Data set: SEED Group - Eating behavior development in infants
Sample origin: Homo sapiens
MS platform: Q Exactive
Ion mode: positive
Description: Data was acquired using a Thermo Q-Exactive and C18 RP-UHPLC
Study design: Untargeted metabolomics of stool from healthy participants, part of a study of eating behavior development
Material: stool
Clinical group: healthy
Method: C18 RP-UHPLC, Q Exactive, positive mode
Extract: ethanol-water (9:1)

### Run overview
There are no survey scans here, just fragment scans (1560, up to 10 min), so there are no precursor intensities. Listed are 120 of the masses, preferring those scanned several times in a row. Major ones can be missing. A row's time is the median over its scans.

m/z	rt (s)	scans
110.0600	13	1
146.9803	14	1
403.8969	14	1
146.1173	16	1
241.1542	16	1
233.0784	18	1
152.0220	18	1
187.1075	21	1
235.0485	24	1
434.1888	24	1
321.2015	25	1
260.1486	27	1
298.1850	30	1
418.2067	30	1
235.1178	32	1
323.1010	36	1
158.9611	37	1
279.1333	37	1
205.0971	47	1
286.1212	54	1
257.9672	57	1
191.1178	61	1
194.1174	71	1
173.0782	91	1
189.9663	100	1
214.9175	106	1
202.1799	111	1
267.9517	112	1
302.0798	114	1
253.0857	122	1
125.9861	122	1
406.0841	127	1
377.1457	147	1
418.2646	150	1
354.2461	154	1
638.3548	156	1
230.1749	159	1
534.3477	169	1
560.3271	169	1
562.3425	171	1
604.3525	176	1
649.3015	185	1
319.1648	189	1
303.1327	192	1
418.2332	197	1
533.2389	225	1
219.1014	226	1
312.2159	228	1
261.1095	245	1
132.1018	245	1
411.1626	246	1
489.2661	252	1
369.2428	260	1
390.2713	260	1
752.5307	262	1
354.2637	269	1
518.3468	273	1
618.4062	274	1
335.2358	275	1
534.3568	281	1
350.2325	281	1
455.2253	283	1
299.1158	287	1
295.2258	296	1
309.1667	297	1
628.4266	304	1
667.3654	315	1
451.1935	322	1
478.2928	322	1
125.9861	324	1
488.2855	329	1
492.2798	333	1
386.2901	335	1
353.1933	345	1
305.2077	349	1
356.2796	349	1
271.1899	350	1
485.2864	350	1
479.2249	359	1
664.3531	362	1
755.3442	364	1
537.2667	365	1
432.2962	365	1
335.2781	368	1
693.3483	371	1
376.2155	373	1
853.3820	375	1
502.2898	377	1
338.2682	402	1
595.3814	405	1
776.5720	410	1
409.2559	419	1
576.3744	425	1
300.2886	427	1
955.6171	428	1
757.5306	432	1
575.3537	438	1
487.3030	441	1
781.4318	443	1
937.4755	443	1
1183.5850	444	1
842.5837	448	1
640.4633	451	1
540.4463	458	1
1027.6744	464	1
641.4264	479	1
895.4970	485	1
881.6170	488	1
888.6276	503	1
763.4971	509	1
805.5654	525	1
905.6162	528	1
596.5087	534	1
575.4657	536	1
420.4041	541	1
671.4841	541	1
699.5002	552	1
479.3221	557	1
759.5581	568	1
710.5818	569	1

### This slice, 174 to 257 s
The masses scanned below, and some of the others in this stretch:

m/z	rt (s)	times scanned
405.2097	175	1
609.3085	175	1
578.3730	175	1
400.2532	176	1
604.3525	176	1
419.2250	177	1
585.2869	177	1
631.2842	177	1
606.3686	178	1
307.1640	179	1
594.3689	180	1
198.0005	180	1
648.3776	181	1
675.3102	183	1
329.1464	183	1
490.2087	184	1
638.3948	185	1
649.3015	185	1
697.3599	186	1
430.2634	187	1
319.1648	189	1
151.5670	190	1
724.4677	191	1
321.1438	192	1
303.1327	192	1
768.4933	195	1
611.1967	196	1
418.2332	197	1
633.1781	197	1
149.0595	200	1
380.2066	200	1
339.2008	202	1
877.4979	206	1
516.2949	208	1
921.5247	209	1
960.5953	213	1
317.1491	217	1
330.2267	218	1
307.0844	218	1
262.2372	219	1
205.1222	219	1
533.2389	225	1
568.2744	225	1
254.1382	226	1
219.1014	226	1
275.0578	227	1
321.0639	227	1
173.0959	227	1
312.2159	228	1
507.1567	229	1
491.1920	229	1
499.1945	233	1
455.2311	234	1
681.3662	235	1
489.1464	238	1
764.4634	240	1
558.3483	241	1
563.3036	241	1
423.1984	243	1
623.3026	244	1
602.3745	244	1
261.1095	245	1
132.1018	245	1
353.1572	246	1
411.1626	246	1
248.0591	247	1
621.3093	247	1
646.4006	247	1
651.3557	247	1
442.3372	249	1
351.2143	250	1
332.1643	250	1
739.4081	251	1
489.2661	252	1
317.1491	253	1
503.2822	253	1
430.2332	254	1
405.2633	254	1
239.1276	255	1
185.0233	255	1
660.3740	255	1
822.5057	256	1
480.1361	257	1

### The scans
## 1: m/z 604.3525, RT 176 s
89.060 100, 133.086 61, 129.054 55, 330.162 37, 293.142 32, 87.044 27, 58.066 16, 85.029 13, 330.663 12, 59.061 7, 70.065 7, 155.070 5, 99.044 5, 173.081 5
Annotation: Ion formula probably C26H54NO14+. Confidence 0.85.
Peaks:
- m/z 85.029 C4H5O2+
- m/z 87.044 C4H7O2+
- m/z 89.060 C4H9O2+
- m/z 99.044 C5H7O2+
- m/z 129.054 C6H9O3+
- m/z 155.070 C8H11O3+
- m/z 173.081 C8H13O4+
- m/z 293.142 C19H19NO2+•
- m/z 330.162 C23H22O2+•

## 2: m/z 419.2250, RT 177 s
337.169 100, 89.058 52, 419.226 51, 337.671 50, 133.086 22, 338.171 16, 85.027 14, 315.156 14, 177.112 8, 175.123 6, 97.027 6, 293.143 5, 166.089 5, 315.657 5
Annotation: Ion formula probably C18H36NaO9+. This ion alone may not settle the call.

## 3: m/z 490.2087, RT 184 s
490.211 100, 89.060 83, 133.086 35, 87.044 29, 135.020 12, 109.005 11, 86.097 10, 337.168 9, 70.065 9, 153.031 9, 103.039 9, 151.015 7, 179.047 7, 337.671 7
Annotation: Small ions: 103.039 C4H7O3+, 89.060 C4H9O2+, 87.044 C4H7O2+, 86.097 C5H12N+, 70.065 C4H8N+. Formula: undetermined. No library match.

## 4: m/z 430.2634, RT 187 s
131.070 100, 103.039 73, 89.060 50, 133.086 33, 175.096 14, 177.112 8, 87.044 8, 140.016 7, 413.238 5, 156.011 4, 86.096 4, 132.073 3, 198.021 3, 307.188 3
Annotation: Tentatively CCOC(=O)COCCOCCOCCOCCOCCOCCOCCO (C18H36O10, [M+NH4]+). Confidence 0.64. Class: Carboxylic acids and derivatives.
Peaks:
- m/z 87.044 C4H7O2+
- m/z 89.060 C4H9O2+
- m/z 103.039 C4H7O3+
- m/z 131.070 C6H11O3+
- m/z 175.096 C8H15O4+
- m/z 177.112 C8H17O4+
- m/z 413.238 C18H37O10+
Candidates for C18H36O10 [M+NH4]+, with the chance of each:
- CCOC(=O)COCCOCCOCCOCCOCCOCCOCCO: 64%
- OCCOCCOCCOC=COCCOCCOCCOCCOCCO: 6%
- COC(=O)CCOCCOCCOCCOCCOCCOCCOCCO: 4%
- something else: 26%

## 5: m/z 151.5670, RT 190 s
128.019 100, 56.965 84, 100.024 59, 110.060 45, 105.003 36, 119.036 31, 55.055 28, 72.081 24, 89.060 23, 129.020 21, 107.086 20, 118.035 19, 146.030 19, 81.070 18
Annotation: Formula: undetermined. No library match.

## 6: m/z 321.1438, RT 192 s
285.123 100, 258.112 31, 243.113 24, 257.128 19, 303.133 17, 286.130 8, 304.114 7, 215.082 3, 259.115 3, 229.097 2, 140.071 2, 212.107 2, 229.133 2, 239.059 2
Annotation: Likely formula C16H20N2O5 ([M+H]+, ion C16H21N2O5+). Confidence 0.90.
Peaks:
- m/z 243.113 C14H15N2O2+
- m/z 257.128 C15H17N2O2+
- m/z 258.112 C15H16NO3+
- m/z 285.123 C16H17N2O3+
- m/z 303.133 C16H19N2O4+

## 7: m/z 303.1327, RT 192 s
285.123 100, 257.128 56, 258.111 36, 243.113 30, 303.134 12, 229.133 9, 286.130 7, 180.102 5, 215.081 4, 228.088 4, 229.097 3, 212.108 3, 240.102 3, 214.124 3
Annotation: Comes out with scan 6, and the two masses fit one molecule, C16H20N2O5, as [M+H]+ there and [M+H-H2O]+ here. That would make the ion C16H19N2O4+.
Peaks:
- m/z 180.102 C10H14NO2+
- m/z 215.081 C12H11N2O2+
- m/z 229.133 C14H17N2O+
- m/z 243.113 C14H15N2O2+
- m/z 257.128 C15H17N2O2+
- m/z 258.111 C15H16NO3+
- m/z 285.123 C16H17N2O3+
- m/z 303.134 precursor

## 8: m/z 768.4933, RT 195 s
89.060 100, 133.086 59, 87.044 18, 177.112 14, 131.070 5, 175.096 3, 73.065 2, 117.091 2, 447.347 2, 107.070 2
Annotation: Likely formula C34H70O17 ([M+NH4]+, ion C34H74NO17+). Confidence 0.90. Class: Organooxygen compounds.
Peaks:
- m/z 87.044 C4H7O2+
- m/z 89.060 C4H9O2+
- m/z 131.070 C6H11O3+
- m/z 177.112 C8H17O4+
Candidates for C34H70O17 [M+NH4]+, with the chance of each:
- CCC(CO)(COCCOCCOCCOCCOCCOCCOCCO)COCCOCCOCCOCCOCCOCCOCCO (in silico): 7%
- CCC(COCCOCCOCCOCCO)(COCCOCCOCCOCCOCCO)COCCOCCOCCOCCOCCO (in silico): 4%
- something else: 89%

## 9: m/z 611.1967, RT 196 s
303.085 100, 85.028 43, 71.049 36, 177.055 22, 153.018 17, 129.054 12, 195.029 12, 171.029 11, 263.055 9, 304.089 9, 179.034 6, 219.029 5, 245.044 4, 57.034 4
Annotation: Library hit: Hesperidin; C28H34O15; [M+H]+; C1(Oc2cc(O)c3c(c2)OC(c2ccc(OC)c(O)c2)CC3=O)OC(COC2OC(C)C(O)C(O)C2O)C(O)C(O)C1O. Could also be Neohesperidin (COc1ccc(C2CC(=O)c3c(O)cc(OC4OC(CO)C(O)C(O)C4OC4OC(C)C(O)C(O)C4O)cc3O2)cc1O). (Phenylpropanoids and polyketides > Flavonoids).
Peaks:
- m/z 57.034 C3H5O+
- m/z 71.049 C4H7O+
- m/z 85.028 C4H5O2+
- m/z 129.054 C6H9O3+
- m/z 153.018 C7H5O4+
- m/z 171.029 C7H7O5+
- m/z 177.055 C10H9O3+
- m/z 179.034 C9H7O4+
- m/z 195.029 C9H7O5+
- m/z 219.029 C11H7O5+
- m/z 245.044 C13H9O5+
- m/z 263.055 C13H11O6+
- m/z 303.085 C16H15O6+

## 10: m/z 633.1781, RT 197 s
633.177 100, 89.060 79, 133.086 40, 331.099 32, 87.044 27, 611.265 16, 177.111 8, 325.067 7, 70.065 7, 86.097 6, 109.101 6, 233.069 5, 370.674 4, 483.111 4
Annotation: Comes out with scan 9, and the two masses fit one molecule, C28H34O15, as [M+H]+ there and [M+Na]+ here. The ion is then C28H34NaO15+.
Peaks:
- m/z 87.044 C4H7O2+
- m/z 89.060 C4H9O2+
- m/z 109.101 C8H13+
- m/z 177.111 C8H17O4+
- m/z 325.067 C16H14NaO6+
- m/z 331.099 C12H20NaO9+
- m/z 633.177 precursor

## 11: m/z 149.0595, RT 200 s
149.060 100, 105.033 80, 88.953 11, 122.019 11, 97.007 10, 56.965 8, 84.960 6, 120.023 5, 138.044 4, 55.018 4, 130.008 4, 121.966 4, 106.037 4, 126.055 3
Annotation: Likely formula C9H8O2 ([M+H]+, ion C9H9O2+). Confidence 0.89.
Peaks:
- m/z 55.018 C3H3O+
- m/z 105.033 C7H5O+
- m/z 149.060 precursor
Candidates for C9H8O2 [M+H]+, with the chance of each:
- Vinyl benzoate, C=COC(=O)c1ccccc1: 11%
- something else: 89%

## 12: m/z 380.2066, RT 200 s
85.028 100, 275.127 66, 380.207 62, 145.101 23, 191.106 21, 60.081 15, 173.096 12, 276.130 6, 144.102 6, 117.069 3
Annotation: Likely formula C20H29NO6 ([M+H]+, ion C20H30NO6+). Confidence 0.97. Class: Fatty Acyls.
Peaks:
- m/z 60.081 C3H10N+
- m/z 85.028 C4H5O2+
- m/z 144.102 C7H14NO2+
- m/z 145.101 C11H13+
- m/z 173.096 C12H13O+
- m/z 191.106 C12H15O2+
- m/z 275.127 C16H19O4+
- m/z 380.207 precursor
Candidates for C20H29NO6 [M+H]+, with the chance of each:
- CC(Cc1ccc(C(C)C(=O)O)cc1)C(=O)OC(CC(=O)[O-])C[N+](C)(C)C (in silico): 12%
- CC(Cc1ccc(C(C)C(=O)OC(CC(=O)[O-])C[N+](C)(C)C)cc1)C(=O)O (in silico): 6%
- something else: 82%

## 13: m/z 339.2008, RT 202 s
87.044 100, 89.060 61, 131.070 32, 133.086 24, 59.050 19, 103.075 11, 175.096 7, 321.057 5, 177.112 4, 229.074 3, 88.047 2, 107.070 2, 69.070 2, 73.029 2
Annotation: Likely formula C15H30O8 ([M+H]+, ion C15H31O8+). Confidence 0.92.
Peaks:
- m/z 59.050 C3H7O+
- m/z 87.044 C4H7O2+
- m/z 89.060 C4H9O2+
- m/z 103.075 C5H11O2+
- m/z 131.070 C6H11O3+
- m/z 175.096 C8H15O4+
Candidates for C15H30O8 [M+H]+, with the chance of each:
- COCCOCCOCCOCCOCCOCCC(=O)OC: 32%
- something else: 68%

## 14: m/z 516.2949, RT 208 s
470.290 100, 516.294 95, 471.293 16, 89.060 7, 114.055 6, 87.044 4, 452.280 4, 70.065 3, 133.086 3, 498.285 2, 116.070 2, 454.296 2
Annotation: Likely formula C29H41NO7 ([M+H]+, ion C29H42NO7+). Confidence 0.71.
Peaks:
- m/z 114.055 C5H8NO2+
- m/z 470.290 C28H40NO5+
- m/z 516.294 precursor
Candidates for C29H41NO7 [M+H]+, with the chance of each:
- CCC(C)C(C(=O)O)N1Cc2c(cc(O)c3c2OC2(C3)C(C)CCC3C(C)(C)C(O)C(O)CC32C)C1=O: 39%
- something else: 61%

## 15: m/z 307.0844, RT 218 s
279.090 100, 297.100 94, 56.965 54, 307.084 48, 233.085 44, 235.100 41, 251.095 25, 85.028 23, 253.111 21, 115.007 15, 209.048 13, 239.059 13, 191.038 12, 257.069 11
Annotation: Likely calcium adduct ion: CaC14H19O5+. Confidence 0.90.

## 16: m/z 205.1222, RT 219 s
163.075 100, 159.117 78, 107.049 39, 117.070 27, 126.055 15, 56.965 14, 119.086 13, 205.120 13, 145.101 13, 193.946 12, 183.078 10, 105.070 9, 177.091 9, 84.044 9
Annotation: Likely 2-Hydroxyibuprofen, CC(C(=O)O)c1ccc(CC(C)(C)O)cc1 (C13H18O3, [M+H-H2O]+). Confidence 0.88. Class: Phenylpropanoic acids.
Peaks:
- m/z 105.070 C8H9+
- m/z 107.049 C7H7O+
- m/z 117.070 C9H9+
- m/z 119.086 C9H11+
- m/z 145.101 C11H13+
- m/z 159.117 C12H15+
- m/z 163.075 C10H11O2+
- m/z 177.091 C11H13O2+
- m/z 205.120 precursor
Candidates for C13H18O3 [M+H-H2O]+, with the chance of each:
- 2-Hydroxyibuprofen, CC(C(=O)O)c1ccc(CC(C)(C)O)cc1: 88%
- 1-Hydroxyibuprofen, CC(C(=O)O)c1ccc(C(O)C(C)C)cc1: 3%
- something else: 9%

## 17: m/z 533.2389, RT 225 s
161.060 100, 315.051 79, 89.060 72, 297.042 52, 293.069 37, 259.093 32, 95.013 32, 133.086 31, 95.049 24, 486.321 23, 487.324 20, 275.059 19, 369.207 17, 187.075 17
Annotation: Small ions: 95.049 C6H7O+, 95.013 C5H3O2+, 89.060 C4H9O2+. Formula: undetermined. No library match.

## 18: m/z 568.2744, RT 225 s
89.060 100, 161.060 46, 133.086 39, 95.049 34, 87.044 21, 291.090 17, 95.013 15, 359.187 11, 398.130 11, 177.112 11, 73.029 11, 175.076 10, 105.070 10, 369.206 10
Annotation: Ion formula probably C28H42NO11+. Confidence 0.77.
Peaks:
- m/z 73.029 C3H5O2+
- m/z 87.044 C4H7O2+
- m/z 89.060 C4H9O2+
- m/z 95.013 C5H3O2+
- m/z 95.049 C6H7O+
- m/z 105.070 C8H9+
- m/z 161.060 C10H9O2+
- m/z 175.076 C11H11O2+
- m/z 177.112 C8H17O4+
- m/z 291.090 C18H13NO3+•
- m/z 369.206 C23H29O4+

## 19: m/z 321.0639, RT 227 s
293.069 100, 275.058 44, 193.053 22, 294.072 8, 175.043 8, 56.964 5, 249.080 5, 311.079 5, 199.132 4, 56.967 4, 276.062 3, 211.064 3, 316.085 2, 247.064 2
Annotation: Likely calcium adduct ion: CaC14H17O6+. Confidence 0.68.

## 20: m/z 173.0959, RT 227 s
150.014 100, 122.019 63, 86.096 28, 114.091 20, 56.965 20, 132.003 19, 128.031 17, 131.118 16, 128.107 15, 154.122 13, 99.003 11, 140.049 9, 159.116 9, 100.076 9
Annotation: Formula: undetermined. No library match.

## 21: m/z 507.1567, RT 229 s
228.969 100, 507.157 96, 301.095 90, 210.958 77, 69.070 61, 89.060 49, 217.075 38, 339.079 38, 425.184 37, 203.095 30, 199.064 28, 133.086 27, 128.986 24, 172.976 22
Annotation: Small ions: 89.060 C4H9O2+, 69.070 C5H9+. Formula: undetermined. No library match.

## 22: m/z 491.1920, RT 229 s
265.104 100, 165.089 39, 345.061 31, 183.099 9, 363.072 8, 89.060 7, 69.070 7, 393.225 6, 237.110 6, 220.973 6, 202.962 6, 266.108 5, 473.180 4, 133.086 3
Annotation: Ion formula probably C20H36NaO10S+. Confidence 0.77.
Peaks:
- m/z 69.070 C5H9+
- m/z 89.060 C4H9O2+
- m/z 165.089 C8H14NaO2+
- m/z 183.099 C8H16NaO3+
- m/z 202.962 C4H4NaO6S+
- m/z 220.973 C4H6NaO7S+
- m/z 237.110 C11H18NaO4+
- m/z 345.061 C12H18NaO8S+
- m/z 363.072 C12H20NaO9S+
- m/z 393.225 C20H34NaO6+

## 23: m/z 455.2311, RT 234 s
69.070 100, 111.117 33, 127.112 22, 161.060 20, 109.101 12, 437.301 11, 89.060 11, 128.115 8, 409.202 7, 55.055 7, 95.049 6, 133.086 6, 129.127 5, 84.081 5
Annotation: Ion formula probably C20H39O9S+. This ion alone may not settle the call. Confidence 0.69.
Peaks:
- m/z 55.055 C4H7+
- m/z 69.070 C5H9+
- m/z 89.060 C4H9O2+
- m/z 95.049 C6H7O+
- m/z 109.101 C8H13+
- m/z 111.117 C8H15+
- m/z 127.112 C8H15O+
- m/z 129.127 C8H17O+
- m/z 161.060 C10H9O2+

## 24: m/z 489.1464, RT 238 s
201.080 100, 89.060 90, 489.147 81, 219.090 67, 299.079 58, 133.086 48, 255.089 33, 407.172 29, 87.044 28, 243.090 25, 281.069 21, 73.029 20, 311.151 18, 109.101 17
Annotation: Small ions: 109.101 C8H13+, 89.060 C4H9O2+, 87.044 C4H7O2+, 73.029 C3H5O2+. Formula: undetermined. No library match.

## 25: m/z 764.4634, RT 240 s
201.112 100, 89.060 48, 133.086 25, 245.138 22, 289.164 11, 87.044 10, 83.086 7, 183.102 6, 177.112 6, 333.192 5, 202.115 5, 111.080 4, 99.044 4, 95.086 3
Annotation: Likely formula C34H66O17 ([M+NH4]+, ion C34H70NO17+). Confidence 0.82.
Peaks:
- m/z 83.086 C6H11+
- m/z 87.044 C4H7O2+
- m/z 89.060 C4H9O2+
- m/z 111.080 C7H11O+
- m/z 177.112 C8H17O4+
- m/z 183.102 C10H15O3+
- m/z 201.112 C10H17O4+
- m/z 245.138 C12H21O5+
- m/z 289.164 C14H25O6+
- m/z 333.192 C16H29O7+
Candidates for C34H66O17 [M+NH4]+, with the chance of each:
- O=C(O)CCCCCCC(=O)OCCOCCOCCOCCOCCOCCOCCOCCOCCOCCOCCOCCOCCO (in silico): 15%
- something else: 85%

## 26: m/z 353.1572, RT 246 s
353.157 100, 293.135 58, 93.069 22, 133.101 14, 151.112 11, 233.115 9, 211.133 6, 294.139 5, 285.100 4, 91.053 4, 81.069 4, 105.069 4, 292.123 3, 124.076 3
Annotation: Likely formula C16H26O7 ([M+Na]+, ion C16H26NaO7+). This ion alone may not settle the call. Confidence 0.89.
Peaks:
- m/z 81.069 C6H9+
- m/z 151.112 C10H15O+
- m/z 211.133 C12H19O3+
- m/z 233.115 C12H18NaO3+
- m/z 293.135 C14H22NaO5+
- m/z 353.157 precursor

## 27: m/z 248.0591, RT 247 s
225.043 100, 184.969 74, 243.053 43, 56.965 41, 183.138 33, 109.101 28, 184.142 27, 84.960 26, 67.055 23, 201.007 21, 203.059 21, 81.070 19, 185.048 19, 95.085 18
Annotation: Small ions: 109.101 C8H13+, 95.085 C7H11+, 81.070 C6H9+, 67.055 C5H7+. Formula: undetermined. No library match.

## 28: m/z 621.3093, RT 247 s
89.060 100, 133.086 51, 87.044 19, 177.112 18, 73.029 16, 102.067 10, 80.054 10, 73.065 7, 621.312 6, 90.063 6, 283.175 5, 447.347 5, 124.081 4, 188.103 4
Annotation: Likely formula C27H50O14 ([M+Na]+, ion C27H50NaO14+). Confidence 0.89. Class: Carboxylic acids and derivatives. This ion alone may not settle the call.
Peaks:
- m/z 73.029 C3H5O2+
- m/z 73.065 C4H9O+
- m/z 87.044 C4H7O2+
- m/z 89.060 C4H9O2+
- m/z 177.112 C8H17O4+
- m/z 283.175 C12H27O7+
- m/z 621.312 precursor

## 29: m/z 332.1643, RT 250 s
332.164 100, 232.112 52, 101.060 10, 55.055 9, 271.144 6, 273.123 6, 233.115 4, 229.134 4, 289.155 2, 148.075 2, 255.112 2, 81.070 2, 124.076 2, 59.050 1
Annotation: Likely formula C22H22NO2 ([M]+, ion C22H22NO2+). Confidence 0.84.
Peaks:
- m/z 55.055 C4H7+
- m/z 101.060 C5H9O2+
- m/z 232.112 C17H14N+
- m/z 332.164 precursor
Candidates for C22H22NO2 [M]+, with the chance of each:
- 5-(3,5-diphenylpyridin-1-ium-1-yl)pentanoic acid, O=C(O)CCCC[n+]1cc(-c2ccccc2)cc(-c2ccccc2)c1: 48%
- O=C(O)CCCC[n+]1ccc(C=Cc2cccc3ccccc23)cc1 (in silico): 6%
- something else: 46%

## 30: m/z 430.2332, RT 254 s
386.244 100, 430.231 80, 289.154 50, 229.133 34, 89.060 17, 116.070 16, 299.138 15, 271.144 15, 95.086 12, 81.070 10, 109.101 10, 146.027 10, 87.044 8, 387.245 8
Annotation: Ion formula probably C23H32N3O5+. Confidence 0.53.
Peaks:
- m/z 81.070 C6H9+
- m/z 87.044 C4H7O2+
- m/z 95.086 C7H11+
- m/z 109.101 C8H13+
- m/z 116.070 C5H10NO2+
- m/z 229.133 C14H17N2O+
- m/z 271.144 C16H19N2O2+
- m/z 289.154 C16H21N2O3+
- m/z 299.138 C17H19N2O3+
- m/z 386.244 C22H32N3O3+
- m/z 430.231 precursor

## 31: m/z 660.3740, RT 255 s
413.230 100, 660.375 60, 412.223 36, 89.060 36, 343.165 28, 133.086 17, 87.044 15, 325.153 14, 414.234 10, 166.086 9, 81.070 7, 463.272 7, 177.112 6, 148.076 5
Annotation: Small ions: 89.060 C4H9O2+, 87.044 C4H7O2+, 81.070 C6H9+. Formula: undetermined. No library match.

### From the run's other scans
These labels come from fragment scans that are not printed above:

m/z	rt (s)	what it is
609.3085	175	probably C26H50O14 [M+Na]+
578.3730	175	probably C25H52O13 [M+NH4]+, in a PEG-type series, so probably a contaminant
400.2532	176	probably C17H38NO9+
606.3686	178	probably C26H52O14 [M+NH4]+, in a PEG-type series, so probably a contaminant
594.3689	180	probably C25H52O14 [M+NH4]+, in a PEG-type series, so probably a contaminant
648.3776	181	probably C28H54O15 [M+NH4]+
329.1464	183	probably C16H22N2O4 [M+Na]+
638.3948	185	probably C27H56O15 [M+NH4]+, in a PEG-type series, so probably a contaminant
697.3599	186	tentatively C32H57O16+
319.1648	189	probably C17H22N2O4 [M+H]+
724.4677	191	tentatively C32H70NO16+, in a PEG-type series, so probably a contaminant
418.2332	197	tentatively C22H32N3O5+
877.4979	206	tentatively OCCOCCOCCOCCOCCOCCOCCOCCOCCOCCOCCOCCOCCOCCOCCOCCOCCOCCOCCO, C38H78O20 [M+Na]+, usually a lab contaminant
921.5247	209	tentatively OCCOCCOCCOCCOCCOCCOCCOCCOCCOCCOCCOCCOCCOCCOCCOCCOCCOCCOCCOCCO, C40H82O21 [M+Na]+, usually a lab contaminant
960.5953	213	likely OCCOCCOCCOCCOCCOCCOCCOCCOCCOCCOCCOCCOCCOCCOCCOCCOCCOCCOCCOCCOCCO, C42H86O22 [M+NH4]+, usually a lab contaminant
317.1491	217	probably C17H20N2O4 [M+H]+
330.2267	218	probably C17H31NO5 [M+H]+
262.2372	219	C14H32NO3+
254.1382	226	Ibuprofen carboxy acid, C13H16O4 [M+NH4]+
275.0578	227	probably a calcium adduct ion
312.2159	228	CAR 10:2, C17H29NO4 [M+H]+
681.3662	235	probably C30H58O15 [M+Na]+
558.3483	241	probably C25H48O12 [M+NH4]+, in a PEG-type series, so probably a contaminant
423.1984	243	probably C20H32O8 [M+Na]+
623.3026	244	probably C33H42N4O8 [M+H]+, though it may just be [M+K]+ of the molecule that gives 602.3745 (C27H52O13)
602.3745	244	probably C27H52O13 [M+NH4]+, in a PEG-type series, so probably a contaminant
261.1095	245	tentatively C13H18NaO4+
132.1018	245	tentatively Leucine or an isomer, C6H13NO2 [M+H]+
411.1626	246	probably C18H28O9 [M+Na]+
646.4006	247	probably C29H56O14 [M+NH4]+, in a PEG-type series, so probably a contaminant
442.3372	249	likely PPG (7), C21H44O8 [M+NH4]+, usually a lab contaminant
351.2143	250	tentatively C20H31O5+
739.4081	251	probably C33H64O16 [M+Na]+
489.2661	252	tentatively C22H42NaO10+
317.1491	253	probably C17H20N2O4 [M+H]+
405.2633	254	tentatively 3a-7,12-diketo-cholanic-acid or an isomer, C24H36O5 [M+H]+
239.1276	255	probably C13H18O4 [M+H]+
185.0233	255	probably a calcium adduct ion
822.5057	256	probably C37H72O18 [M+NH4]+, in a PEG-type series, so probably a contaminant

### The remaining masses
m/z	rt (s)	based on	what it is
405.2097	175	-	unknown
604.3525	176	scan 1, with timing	probably [M+NH4]+ of the molecule that gives 609.3085 (C26H50O14)
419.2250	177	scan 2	tentatively C18H36NaO9+
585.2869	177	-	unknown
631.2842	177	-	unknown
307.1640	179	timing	probably [M+H]+ of the molecule that gives 329.1464 (C16H22N2O4)
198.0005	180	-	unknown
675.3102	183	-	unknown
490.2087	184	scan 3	unknown
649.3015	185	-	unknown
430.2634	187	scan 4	tentatively CCOC(=O)COCCOCCOCCOCCOCCOCCOCCO, C18H36O10 [M+NH4]+, usually a lab contaminant
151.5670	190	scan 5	unknown
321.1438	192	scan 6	probably C16H20N2O5 [M+H]+
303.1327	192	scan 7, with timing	probably [M+H-H2O]+ of the molecule that gives 321.1438 (C16H20N2O5)
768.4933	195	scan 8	probably C34H70O17 [M+NH4]+, in a PEG-type series, so probably a contaminant
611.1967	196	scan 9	putatively Hesperidin or an isomer, C28H34O15 [M+H]+
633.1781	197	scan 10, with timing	probably [M+Na]+ of the molecule that gives 611.1967 (putatively Hesperidin or an isomer)
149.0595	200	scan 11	probably C9H8O2 [M+H]+
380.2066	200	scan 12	probably C20H29NO6 [M+H]+
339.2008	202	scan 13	probably C15H30O8 [M+H]+
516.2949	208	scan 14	probably C29H41NO7 [M+H]+
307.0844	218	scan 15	probably a calcium adduct ion
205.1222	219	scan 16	likely 2-Hydroxyibuprofen, C13H18O3 [M+H-H2O]+
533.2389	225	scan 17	unknown
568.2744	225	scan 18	tentatively C28H42NO11+
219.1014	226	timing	probably [M+H-H2O]+ of the molecule that gives 254.1382 (Ibuprofen carboxy acid)
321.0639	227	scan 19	probably a calcium adduct ion
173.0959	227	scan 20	unknown
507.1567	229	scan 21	unknown
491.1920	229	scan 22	tentatively C20H36NaO10S+
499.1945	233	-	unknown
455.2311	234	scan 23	tentatively C20H39O9S+
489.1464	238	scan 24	unknown
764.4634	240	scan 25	probably C34H66O17 [M+NH4]+
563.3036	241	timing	probably [M+Na]+ of the molecule that gives 558.3483 (C25H48O12), in a PEG-type series, so probably a contaminant
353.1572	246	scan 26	probably C16H26O7 [M+Na]+
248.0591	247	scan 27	unknown
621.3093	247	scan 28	probably C27H50O14 [M+Na]+
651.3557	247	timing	probably [M+Na]+ of the molecule that gives 646.4006 (C29H56O14), in a PEG-type series, so probably a contaminant
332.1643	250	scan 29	probably C22H22NO2 [M]+
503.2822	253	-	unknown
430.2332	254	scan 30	tentatively C23H32N3O5+
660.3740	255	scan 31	unknown
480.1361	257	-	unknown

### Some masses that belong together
- At 175 s, 2 masses probably come from one molecule, C26H50O14: 609.3085 [M+Na]+ and 604.3525 [M+NH4]+.
- At 183 s, 2 masses probably come from one molecule, C16H22N2O4: 329.1464 [M+Na]+ and 307.1640 [M+H]+.
- At 192 s, 2 masses probably come from one molecule, C16H20N2O5: 321.1438 [M+H]+ and 303.1327 [M+H-H2O]+.
- At 196 s, 2 masses probably come from one molecule, putatively Hesperidin or an isomer (C28H34O15): 611.1967 [M+H]+ and 633.1781 [M+Na]+.
- At 226 s, 2 masses probably come from one molecule, Ibuprofen carboxy acid (C13H16O4): 254.1382 [M+NH4]+ and 219.1014 [M+H-H2O]+.
- At 241 s, 2 masses probably come from one molecule, C25H48O12, in a PEG-type series, so probably a contaminant: 558.3483 [M+NH4]+ and 563.3036 [M+Na]+.
- At 247 s, 2 masses probably come from one molecule, C29H56O14, in a PEG-type series, so probably a contaminant: 646.4006 [M+NH4]+ and 651.3557 [M+Na]+.